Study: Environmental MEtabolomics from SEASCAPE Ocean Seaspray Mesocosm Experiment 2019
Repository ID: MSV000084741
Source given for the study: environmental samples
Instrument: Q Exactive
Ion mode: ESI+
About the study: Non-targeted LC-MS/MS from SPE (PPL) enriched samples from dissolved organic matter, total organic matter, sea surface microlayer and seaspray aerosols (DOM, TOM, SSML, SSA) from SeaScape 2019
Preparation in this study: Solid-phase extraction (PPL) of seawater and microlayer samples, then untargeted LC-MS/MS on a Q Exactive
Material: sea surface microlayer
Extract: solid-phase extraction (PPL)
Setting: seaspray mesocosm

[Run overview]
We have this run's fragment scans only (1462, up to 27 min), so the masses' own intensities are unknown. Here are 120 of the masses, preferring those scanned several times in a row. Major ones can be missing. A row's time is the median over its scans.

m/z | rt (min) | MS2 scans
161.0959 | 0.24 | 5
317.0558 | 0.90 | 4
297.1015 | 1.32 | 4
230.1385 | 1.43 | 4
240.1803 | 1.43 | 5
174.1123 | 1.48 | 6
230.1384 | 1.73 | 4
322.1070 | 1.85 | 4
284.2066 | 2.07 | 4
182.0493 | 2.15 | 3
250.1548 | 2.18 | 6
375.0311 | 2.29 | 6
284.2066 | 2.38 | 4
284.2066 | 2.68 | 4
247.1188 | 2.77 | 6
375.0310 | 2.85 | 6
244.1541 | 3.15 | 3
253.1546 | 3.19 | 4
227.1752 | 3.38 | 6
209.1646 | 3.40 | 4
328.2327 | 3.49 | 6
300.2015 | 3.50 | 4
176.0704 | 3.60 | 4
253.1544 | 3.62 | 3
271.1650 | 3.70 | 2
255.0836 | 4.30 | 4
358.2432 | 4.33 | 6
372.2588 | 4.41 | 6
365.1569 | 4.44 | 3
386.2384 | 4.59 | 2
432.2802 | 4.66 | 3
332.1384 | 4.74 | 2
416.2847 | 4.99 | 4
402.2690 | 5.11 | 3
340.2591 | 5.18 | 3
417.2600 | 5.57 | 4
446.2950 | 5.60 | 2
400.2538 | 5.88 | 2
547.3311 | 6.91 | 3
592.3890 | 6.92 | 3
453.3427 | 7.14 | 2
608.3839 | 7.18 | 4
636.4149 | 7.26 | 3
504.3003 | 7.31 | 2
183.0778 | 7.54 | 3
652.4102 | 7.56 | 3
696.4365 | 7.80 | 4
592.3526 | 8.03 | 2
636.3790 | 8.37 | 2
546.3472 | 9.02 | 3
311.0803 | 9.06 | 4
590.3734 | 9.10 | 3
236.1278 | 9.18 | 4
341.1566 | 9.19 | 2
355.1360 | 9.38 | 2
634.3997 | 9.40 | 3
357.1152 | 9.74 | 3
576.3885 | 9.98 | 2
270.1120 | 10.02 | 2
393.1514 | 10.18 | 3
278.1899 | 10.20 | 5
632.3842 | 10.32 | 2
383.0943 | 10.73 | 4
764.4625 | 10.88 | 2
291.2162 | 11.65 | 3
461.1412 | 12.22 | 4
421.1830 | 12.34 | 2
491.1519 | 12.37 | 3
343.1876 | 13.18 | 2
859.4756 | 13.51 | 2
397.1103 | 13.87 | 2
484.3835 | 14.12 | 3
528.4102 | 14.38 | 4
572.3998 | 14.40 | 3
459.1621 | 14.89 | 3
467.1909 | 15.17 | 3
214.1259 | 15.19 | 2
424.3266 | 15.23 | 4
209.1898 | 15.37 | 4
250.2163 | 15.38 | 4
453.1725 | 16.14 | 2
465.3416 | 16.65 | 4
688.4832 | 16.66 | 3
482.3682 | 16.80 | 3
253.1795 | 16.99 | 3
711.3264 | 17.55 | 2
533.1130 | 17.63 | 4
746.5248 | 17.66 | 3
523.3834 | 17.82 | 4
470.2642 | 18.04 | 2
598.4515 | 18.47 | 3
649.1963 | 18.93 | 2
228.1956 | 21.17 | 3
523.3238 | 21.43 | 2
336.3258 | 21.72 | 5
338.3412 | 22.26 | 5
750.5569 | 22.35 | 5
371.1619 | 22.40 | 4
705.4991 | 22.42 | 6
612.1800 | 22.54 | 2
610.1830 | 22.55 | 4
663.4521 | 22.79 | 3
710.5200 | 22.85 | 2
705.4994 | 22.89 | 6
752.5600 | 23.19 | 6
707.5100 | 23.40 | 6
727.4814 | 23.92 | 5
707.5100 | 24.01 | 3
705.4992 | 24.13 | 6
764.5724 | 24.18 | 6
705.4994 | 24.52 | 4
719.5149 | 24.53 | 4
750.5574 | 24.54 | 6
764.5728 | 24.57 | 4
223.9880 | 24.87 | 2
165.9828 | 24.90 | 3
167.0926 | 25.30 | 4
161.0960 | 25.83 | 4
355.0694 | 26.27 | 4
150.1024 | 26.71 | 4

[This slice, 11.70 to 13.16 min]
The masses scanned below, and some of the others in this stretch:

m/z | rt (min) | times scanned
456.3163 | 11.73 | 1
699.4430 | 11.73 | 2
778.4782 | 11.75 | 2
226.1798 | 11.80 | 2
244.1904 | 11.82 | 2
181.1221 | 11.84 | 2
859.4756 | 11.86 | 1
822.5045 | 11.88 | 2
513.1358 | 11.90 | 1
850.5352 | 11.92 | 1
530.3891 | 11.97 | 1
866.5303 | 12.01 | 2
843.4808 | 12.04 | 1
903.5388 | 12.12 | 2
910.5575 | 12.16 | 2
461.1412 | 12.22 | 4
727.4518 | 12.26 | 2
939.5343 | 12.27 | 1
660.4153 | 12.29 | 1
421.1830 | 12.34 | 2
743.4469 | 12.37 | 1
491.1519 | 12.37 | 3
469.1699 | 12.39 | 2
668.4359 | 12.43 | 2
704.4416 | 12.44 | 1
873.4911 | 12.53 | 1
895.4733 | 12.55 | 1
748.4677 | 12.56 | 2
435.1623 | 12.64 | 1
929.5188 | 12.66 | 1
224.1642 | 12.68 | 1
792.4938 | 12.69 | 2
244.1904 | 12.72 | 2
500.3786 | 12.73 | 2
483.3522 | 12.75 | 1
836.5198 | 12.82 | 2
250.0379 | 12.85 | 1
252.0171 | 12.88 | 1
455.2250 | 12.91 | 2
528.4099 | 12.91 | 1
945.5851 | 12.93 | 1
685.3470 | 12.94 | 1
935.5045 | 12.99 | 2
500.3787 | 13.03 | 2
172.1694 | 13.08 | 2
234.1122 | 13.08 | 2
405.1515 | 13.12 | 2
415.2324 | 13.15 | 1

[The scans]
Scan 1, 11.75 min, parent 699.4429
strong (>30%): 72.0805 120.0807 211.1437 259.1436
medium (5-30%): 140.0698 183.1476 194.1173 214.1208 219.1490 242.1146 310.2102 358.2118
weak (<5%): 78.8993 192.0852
Fragments with one fitting formula: 140.0698 C7H10NO2+, 120.0807 C8H10N+, 72.0805 C4H10N+. Formula: undetermined. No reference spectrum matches.

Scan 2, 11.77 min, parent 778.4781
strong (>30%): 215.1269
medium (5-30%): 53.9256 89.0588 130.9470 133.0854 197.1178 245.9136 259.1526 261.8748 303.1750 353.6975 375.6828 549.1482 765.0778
Tentative composition C35H72NO17+. Another ion of the same compound would help confirm this.
Assigned peaks:
89.0588 C4H9O2+
133.0854 C6H13O3+
215.1269 C11H19O4+
259.1526 C13H23O5+

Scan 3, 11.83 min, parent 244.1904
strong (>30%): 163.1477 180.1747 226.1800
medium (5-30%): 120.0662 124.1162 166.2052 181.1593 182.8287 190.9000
Likely N-Undecanoylglycine, CCCCCCCCCCC(=O)NCC(=O)O or a close isomer (C13H25NO3, [M+H]+). This scan alone may not settle the call.
Assigned peaks:
163.1477 C12H19+
180.1747 C12H22N+
226.1800 C13H24NO2+

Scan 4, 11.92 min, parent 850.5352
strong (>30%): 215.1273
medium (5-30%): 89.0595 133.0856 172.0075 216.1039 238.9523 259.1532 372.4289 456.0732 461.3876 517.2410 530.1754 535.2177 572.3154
Fragments with one fitting formula: 133.0856 C6H13O3+, 89.0595 C4H9O2+. Formula: undetermined. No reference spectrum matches.

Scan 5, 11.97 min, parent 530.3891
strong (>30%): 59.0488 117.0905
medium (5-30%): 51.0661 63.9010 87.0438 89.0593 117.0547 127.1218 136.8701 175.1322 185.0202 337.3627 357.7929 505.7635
Ion C25H56NO10+, likely [M+NH4]+ of C25H52O10; structure open.
Assigned peaks:
59.0488 C3H7O+
87.0438 C4H7O2+
89.0593 C4H9O2+
117.0547 C5H9O3+
117.0905 C6H13O2+
175.1322 C9H19O3+

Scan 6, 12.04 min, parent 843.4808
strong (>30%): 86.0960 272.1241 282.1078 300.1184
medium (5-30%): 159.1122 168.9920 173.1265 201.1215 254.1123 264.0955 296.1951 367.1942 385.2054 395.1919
Fragments with one fitting formula: 159.1122 C7H15N2O2+, 86.0960 C5H12N+. Formula: undetermined. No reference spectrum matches.

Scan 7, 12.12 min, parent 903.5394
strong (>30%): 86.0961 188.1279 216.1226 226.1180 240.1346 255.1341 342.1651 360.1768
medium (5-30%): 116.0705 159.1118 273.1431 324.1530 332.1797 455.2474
Fragments with one fitting formula: 159.1118 C7H15N2O2+, 116.0705 C5H10NO2+, 86.0961 C5H12N+. Formula: undetermined. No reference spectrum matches.

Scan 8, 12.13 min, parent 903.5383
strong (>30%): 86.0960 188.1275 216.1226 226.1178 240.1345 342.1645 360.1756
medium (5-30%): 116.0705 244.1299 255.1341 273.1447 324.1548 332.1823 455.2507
Fragments with one fitting formula: 116.0705 C5H10NO2+, 86.0960 C5H12N+. Formula: undetermined. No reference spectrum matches.

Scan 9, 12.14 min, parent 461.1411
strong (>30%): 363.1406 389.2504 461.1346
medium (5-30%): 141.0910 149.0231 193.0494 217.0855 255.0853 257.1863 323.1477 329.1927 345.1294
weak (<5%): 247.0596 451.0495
Ion C21H26NaO10+, likely [M+Na]+ of C21H26O10; structure open.
Assigned peaks:
141.0910 C8H13O2+
149.0231 C8H5O3+
193.0494 C10H9O4+
217.0855 C13H13O3+
247.0596 C13H11O5+
255.0853 C12H15O6+
323.1477 C17H23O6+
345.1294 C17H22NaO6+
363.1406 C17H24NaO7+

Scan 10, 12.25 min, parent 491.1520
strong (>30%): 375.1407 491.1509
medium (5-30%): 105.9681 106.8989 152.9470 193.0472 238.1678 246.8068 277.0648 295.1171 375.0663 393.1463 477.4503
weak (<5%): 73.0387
Tentative composition C22H28NaO11+. This scan alone may not settle the call.
Assigned peaks:
193.0472 C8H10NaO4+
295.1171 C15H19O6+
375.1407 C18H24NaO7+
491.1509 C22H28NaO11+ precursor

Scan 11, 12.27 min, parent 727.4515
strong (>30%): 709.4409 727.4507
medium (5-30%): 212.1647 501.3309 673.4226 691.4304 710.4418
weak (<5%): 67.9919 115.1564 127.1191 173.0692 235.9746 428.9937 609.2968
Ion C41H63N2O9+, likely [M+H]+ of C41H62N2O9; structure open.
Assigned peaks:
212.1647 C12H22NO2+
501.3309 C29H45N2O5+
691.4304 C41H59N2O7+
709.4409 C41H61N2O8+
727.4507 C41H63N2O9+ precursor

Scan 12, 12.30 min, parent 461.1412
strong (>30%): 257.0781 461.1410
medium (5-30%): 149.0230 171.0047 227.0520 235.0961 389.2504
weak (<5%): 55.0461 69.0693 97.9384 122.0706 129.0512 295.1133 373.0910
Ion C21H26NaO10+, likely [M+Na]+ of C21H26O10; structure open.
Assigned peaks:
69.0693 C5H9+
129.0512 C4H10NaO3+
149.0230 C8H5O3+
227.0520 C8H12NaO6+
235.0961 C13H15O4+
257.0781 C13H14NaO4+
373.0910 C19H17O8+
461.1410 C21H26NaO10+ precursor

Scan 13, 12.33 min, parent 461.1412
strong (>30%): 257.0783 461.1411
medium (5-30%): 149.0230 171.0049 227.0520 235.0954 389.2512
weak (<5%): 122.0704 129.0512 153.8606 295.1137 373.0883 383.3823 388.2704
Ion C21H26NaO10+, likely [M+Na]+ of C21H26O10; structure open.
Assigned peaks:
129.0512 C4H10NaO3+
149.0230 C8H5O3+
227.0520 C8H12NaO6+
235.0954 C13H15O4+
257.0783 C13H14NaO4+
295.1137 C13H20NaO6+
373.0883 C17H18NaO8+
461.1411 C21H26NaO10+ precursor

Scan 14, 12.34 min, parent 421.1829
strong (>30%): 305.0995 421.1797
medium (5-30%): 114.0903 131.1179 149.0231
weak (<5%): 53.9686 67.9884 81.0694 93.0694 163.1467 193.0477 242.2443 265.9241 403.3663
Tentative composition C20H30NaO8+.
Assigned peaks:
81.0694 C6H9+
93.0694 C7H9+
149.0231 C8H5O3+
305.0995 C14H18NaO6+
421.1797 C20H30NaO8+ precursor

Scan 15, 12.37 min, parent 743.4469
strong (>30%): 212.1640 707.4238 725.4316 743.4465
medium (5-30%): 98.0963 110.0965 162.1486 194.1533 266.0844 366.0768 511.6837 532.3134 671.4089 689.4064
Tentative composition C41H63N2O10+.
Assigned peaks:
98.0963 C6H12N+
110.0965 C7H12N+
162.1486 C8H20NO2+
194.1533 C12H20NO+
212.1640 C12H22NO2+
532.3134 C29H44N2O7+•
707.4238 C41H59N2O8+
743.4465 C41H63N2O10+ precursor

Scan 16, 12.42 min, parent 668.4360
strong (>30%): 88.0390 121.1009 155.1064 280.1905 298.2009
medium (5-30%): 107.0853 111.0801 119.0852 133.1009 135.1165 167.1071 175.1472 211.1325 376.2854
Tentative composition C36H62NO10+.
Assigned peaks:
88.0390 C3H6NO2+
107.0853 C8H11+
111.0801 C7H11O+
119.0852 C9H11+
121.1009 C9H13+
133.1009 C10H13+
135.1165 C10H15+
155.1064 C9H15O2+
167.1071 C10H15O2+
175.1472 C13H19+
211.1325 C12H19O3+
280.1905 C16H26NO3+
298.2009 C16H28NO4+

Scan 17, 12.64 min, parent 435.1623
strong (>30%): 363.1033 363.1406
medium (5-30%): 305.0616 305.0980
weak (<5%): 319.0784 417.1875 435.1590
Ion C20H28NaO9+, likely [M+Na]+ of C20H28O9; structure open.
Assigned peaks:
305.0616 C13H14NaO7+
305.0980 C14H18NaO6+
319.0784 C14H16NaO7+
363.1033 C16H20NaO8+
363.1406 C17H24NaO7+
435.1590 C20H28NaO9+ precursor

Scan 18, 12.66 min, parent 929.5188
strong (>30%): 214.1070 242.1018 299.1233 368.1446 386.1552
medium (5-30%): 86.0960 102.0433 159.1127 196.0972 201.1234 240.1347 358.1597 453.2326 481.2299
Fragments with one fitting formula: 159.1127 C7H15N2O2+, 86.0960 C5H12N+. Formula: undetermined. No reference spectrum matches.

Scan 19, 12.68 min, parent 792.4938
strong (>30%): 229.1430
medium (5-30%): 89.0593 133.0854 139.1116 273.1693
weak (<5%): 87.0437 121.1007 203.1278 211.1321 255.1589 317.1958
Ion C36H74NO17+, likely [M+NH4]+ of C36H70O17; structure open.
Assigned peaks:
89.0593 C4H9O2+
133.0854 C6H13O3+
139.1116 C9H15O+
211.1321 C12H19O3+
229.1430 C12H21O4+
255.1589 C14H23O4+
273.1693 C14H25O5+

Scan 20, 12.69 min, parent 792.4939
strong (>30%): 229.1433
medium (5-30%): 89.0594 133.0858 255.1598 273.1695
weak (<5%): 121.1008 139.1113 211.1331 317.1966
Ion C36H74NO17+, likely [M+NH4]+ of C36H70O17; structure open.
Assigned peaks:
89.0594 C4H9O2+
133.0858 C6H13O3+
139.1113 C9H15O+
211.1331 C12H19O3+
229.1433 C12H21O4+
273.1695 C14H25O5+

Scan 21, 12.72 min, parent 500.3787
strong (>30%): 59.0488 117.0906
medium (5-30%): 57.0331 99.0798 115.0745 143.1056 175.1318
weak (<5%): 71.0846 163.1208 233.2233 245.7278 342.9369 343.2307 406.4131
[M+NH4]+ of C24H50O9, probably PPG (8), CC(O)COC(C)COC(C)COC(C)COC(C)COC(C)COC(C)COC(C)CO.
Chance of each structure for C24H50O9 [M+NH4]+:
0.71 PPG (8), CC(O)COC(C)COC(C)COC(C)COC(C)COC(C)COC(C)COC(C)CO
0.06 CC(O)COC(C)COC(C)COC(C)COCC(C)OCC(C)OCC(C)OCC(C)O
0.23 other
Assigned peaks:
57.0331 C3H5O+
59.0488 C3H7O+
99.0798 C6H11O+
115.0745 C6H11O2+
117.0906 C6H13O2+
143.1056 C8H15O2+
175.1318 C9H19O3+

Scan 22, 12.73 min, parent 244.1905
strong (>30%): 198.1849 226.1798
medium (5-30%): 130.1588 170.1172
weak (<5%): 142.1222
[M+H]+ of C13H25NO3; best candidate, uncertain: 5-(dibutylamino)-5-oxopentanoic acid, CCCCN(CCCC)C(=O)CCCC(=O)O.
Chance of each structure for C13H25NO3 [M+H]+:
0.52 5-(dibutylamino)-5-oxopentanoic acid, CCCCN(CCCC)C(=O)CCCC(=O)O
0.05 5-[bis(2-methylpropyl)amino]-5-oxopentanoic acid, CC(C)CN(CC(C)C)C(=O)CCCC(=O)O
0.43 other
Assigned peaks:
130.1588 C8H20N+
170.1172 C9H16NO2+
198.1849 C12H24NO+
226.1798 C13H24NO2+

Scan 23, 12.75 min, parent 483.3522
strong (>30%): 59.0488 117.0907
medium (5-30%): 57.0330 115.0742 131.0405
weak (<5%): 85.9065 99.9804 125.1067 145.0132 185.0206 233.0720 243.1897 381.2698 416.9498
Comes out with scan 21, and together they fit one molecule, C24H50O9, as [M+NH4]+ there and [M+H]+ here. [M+H]+ of C24H50O9, probably PPG (8), CC(O)COC(C)COC(C)COC(C)COC(C)COC(C)COC(C)COC(C)CO. Class: Organooxygen compounds. This scan alone may not settle the call.
Chance of each structure for C24H50O9 [M+H]+:
0.75 PPG (8), CC(O)COC(C)COC(C)COC(C)COC(C)COC(C)COC(C)COC(C)CO
0.03 CC(O)COC(C)COC(C)COC(C)COCC(C)OCC(C)OCC(C)OCC(C)O
0.22 other
Assigned peaks:
57.0330 C3H5O+
59.0488 C3H7O+
115.0742 C6H11O2+
117.0907 C6H13O2+
145.0132 C5H5O5+

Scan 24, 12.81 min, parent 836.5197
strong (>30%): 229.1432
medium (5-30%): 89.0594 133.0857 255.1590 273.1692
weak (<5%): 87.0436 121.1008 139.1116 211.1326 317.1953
Ion C38H78NO18+, likely [M+NH4]+ of C38H74O18; structure open.
Chance of each structure for C38H74O18 [M+NH4]+:
0.09 O=C(O)CCCCCCCCC(=O)OCCOCCOCCOCCOCCOCCOCCOCCOCCOCCOCCOCCOCCOCCO (in silico)
0.04 O=C(CCCCCCCCC(=O)OCCOCCOCCOCCOCCOCCOCCO)OCCOCCOCCOCCOCCOCCOCCO (in silico)
0.87 other
Assigned peaks:
89.0594 C4H9O2+
133.0857 C6H13O3+
139.1116 C9H15O+
211.1326 C12H19O3+
229.1432 C12H21O4+
255.1590 C14H23O4+
273.1692 C14H25O5+

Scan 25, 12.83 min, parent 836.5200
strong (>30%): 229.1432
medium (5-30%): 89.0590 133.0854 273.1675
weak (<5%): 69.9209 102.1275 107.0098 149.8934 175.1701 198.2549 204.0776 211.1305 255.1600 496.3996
Fragments with one fitting formula: 133.0854 C6H13O3+, 89.0590 C4H9O2+. Formula: undetermined. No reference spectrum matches.

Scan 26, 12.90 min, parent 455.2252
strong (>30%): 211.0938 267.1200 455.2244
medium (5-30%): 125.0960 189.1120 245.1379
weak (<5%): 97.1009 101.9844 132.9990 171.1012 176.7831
Tentative composition C21H36NaO9+.
Assigned peaks:
97.1009 C7H13+
125.0960 C8H13O+
171.1012 C9H15O3+
189.1120 C9H17O4+
211.0938 C9H16NaO4+
245.1379 C12H21O5+
267.1200 C12H20NaO5+
455.2244 C21H36NaO9+ precursor

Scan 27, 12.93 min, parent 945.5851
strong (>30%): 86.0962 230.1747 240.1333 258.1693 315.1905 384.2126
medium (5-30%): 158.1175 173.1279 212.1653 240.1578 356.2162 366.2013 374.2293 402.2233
Fragments with one fitting formula: 173.1279 C8H17N2O2+, 158.1175 C8H16NO2+, 86.0962 C5H12N+. Formula: undetermined. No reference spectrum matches.

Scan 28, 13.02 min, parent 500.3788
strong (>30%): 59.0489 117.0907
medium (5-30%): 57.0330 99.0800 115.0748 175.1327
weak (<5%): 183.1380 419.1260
[M+NH4]+ of C24H50O9, probably PPG (8), CC(O)COC(C)COC(C)COC(C)COC(C)COC(C)COC(C)COC(C)CO.
Chance of each structure for C24H50O9 [M+NH4]+:
0.72 PPG (8), CC(O)COC(C)COC(C)COC(C)COC(C)COC(C)COC(C)COC(C)CO
0.06 CC(O)COC(C)COC(C)COC(C)COCC(C)OCC(C)OCC(C)OCC(C)O
0.22 other
Assigned peaks:
57.0330 C3H5O+
59.0489 C3H7O+
99.0800 C6H11O+
115.0748 C6H11O2+
117.0907 C6H13O2+
175.1327 C9H19O3+
183.1380 C11H19O2+

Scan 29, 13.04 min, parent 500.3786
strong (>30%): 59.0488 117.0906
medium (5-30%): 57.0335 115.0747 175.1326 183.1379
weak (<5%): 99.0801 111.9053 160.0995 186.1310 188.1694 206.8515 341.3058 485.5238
[M+NH4]+ of C24H50O9, probably PPG (8), CC(O)COC(C)COC(C)COC(C)COC(C)COC(C)COC(C)COC(C)CO. Class: Organooxygen compounds.
Chance of each structure for C24H50O9 [M+NH4]+:
0.71 PPG (8), CC(O)COC(C)COC(C)COC(C)COC(C)COC(C)COC(C)COC(C)CO
0.06 CC(O)COC(C)COC(C)COC(C)COCC(C)OCC(C)OCC(C)OCC(C)O
0.23 other
Assigned peaks:
57.0335 C3H5O+
59.0488 C3H7O+
115.0747 C6H11O2+
117.0906 C6H13O2+
175.1326 C9H19O3+
183.1379 C11H19O2+

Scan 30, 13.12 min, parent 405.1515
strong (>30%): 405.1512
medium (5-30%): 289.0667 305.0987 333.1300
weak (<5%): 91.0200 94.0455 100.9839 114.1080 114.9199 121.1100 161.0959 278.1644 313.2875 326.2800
Ion C19H26NaO8+, likely [M+Na]+ of C19H26O8; structure open.
Assigned peaks:
161.0959 C11H13O+
289.0667 C13H14NaO6+
305.0987 C14H18NaO6+
333.1300 C16H22NaO6+
405.1512 C19H26NaO8+ precursor

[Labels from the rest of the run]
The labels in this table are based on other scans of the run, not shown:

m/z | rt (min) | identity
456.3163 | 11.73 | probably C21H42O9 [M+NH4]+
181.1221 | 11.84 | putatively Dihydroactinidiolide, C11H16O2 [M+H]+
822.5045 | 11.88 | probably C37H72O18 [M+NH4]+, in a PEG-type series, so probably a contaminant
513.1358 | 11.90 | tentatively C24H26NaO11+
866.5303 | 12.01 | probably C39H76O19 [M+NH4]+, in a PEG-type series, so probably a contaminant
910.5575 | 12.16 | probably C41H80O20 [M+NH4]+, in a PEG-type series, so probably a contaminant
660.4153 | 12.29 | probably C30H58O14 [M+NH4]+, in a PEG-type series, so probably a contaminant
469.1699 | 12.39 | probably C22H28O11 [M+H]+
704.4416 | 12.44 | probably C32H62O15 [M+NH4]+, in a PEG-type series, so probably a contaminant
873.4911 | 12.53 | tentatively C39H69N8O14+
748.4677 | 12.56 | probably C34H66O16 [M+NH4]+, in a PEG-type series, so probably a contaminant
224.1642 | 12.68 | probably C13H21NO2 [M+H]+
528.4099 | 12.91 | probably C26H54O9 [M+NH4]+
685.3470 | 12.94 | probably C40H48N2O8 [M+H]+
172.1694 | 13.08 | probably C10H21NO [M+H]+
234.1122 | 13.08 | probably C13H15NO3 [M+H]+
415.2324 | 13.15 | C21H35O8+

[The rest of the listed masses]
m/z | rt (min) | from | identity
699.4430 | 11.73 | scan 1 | unknown
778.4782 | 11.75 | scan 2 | tentatively C35H72NO17+, in a PEG-type series, so probably a contaminant
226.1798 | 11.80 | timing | probably [M+H-H2O]+ of the molecule that gives 244.1904 (likely N-Undecanoylglycine or an isomer)
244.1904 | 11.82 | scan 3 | likely N-Undecanoylglycine or an isomer, C13H25NO3 [M+H]+
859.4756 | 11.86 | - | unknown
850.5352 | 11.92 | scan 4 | unknown
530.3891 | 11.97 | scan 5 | probably C25H52O10 [M+NH4]+
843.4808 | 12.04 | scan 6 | unknown
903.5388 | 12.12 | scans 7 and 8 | unknown
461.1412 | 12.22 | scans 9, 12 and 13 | probably C21H26O10 [M+Na]+
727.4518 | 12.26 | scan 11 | probably C41H62N2O9 [M+H]+
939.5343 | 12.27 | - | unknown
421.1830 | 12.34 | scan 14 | tentatively C20H30NaO8+
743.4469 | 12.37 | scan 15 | tentatively C41H63N2O10+
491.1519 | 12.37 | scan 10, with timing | probably [M+Na]+ of the molecule that gives 469.1699 (C22H28O11)
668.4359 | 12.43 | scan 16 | tentatively C36H62NO10+
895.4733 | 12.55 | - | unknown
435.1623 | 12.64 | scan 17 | probably C20H28O9 [M+Na]+
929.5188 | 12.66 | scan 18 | unknown
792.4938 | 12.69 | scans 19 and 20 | probably C36H70O17 [M+NH4]+, in a PEG-type series, so probably a contaminant
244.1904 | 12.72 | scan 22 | tentatively 5-(dibutylamino)-5-oxopentanoic acid, C13H25NO3 [M+H]+
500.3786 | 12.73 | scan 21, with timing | probably [M+NH4]+ of the molecule that gives 483.3522 (likely PPG (8)), usually a lab contaminant
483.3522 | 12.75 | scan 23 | likely PPG (8), C24H50O9 [M+H]+, usually a lab contaminant
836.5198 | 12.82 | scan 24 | probably C38H74O18 [M+NH4]+, in a PEG-type series, so probably a contaminant
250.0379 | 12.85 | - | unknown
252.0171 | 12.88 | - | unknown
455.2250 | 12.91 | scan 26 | tentatively C21H36NaO9+
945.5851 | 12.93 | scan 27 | unknown
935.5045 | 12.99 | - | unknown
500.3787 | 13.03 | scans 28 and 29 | likely PPG (8), C24H50O9 [M+NH4]+, usually a lab contaminant
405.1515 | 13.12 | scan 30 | probably C19H26O8 [M+Na]+

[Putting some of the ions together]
- At 11.82 min, 2 masses probably come from one molecule, likely N-Undecanoylglycine or an isomer (C13H25NO3): 244.1904 [M+H]+ and 226.1798 [M+H-H2O]+.
- At 12.39 min, 2 masses probably come from one molecule, C22H28O11: 469.1699 [M+H]+ and 491.1519 [M+Na]+.
- At 12.75 min, 2 masses probably come from one molecule, likely PPG (8) (C24H50O9), usually a lab contaminant: 483.3522 [M+H]+ and 500.3786 [M+NH4]+.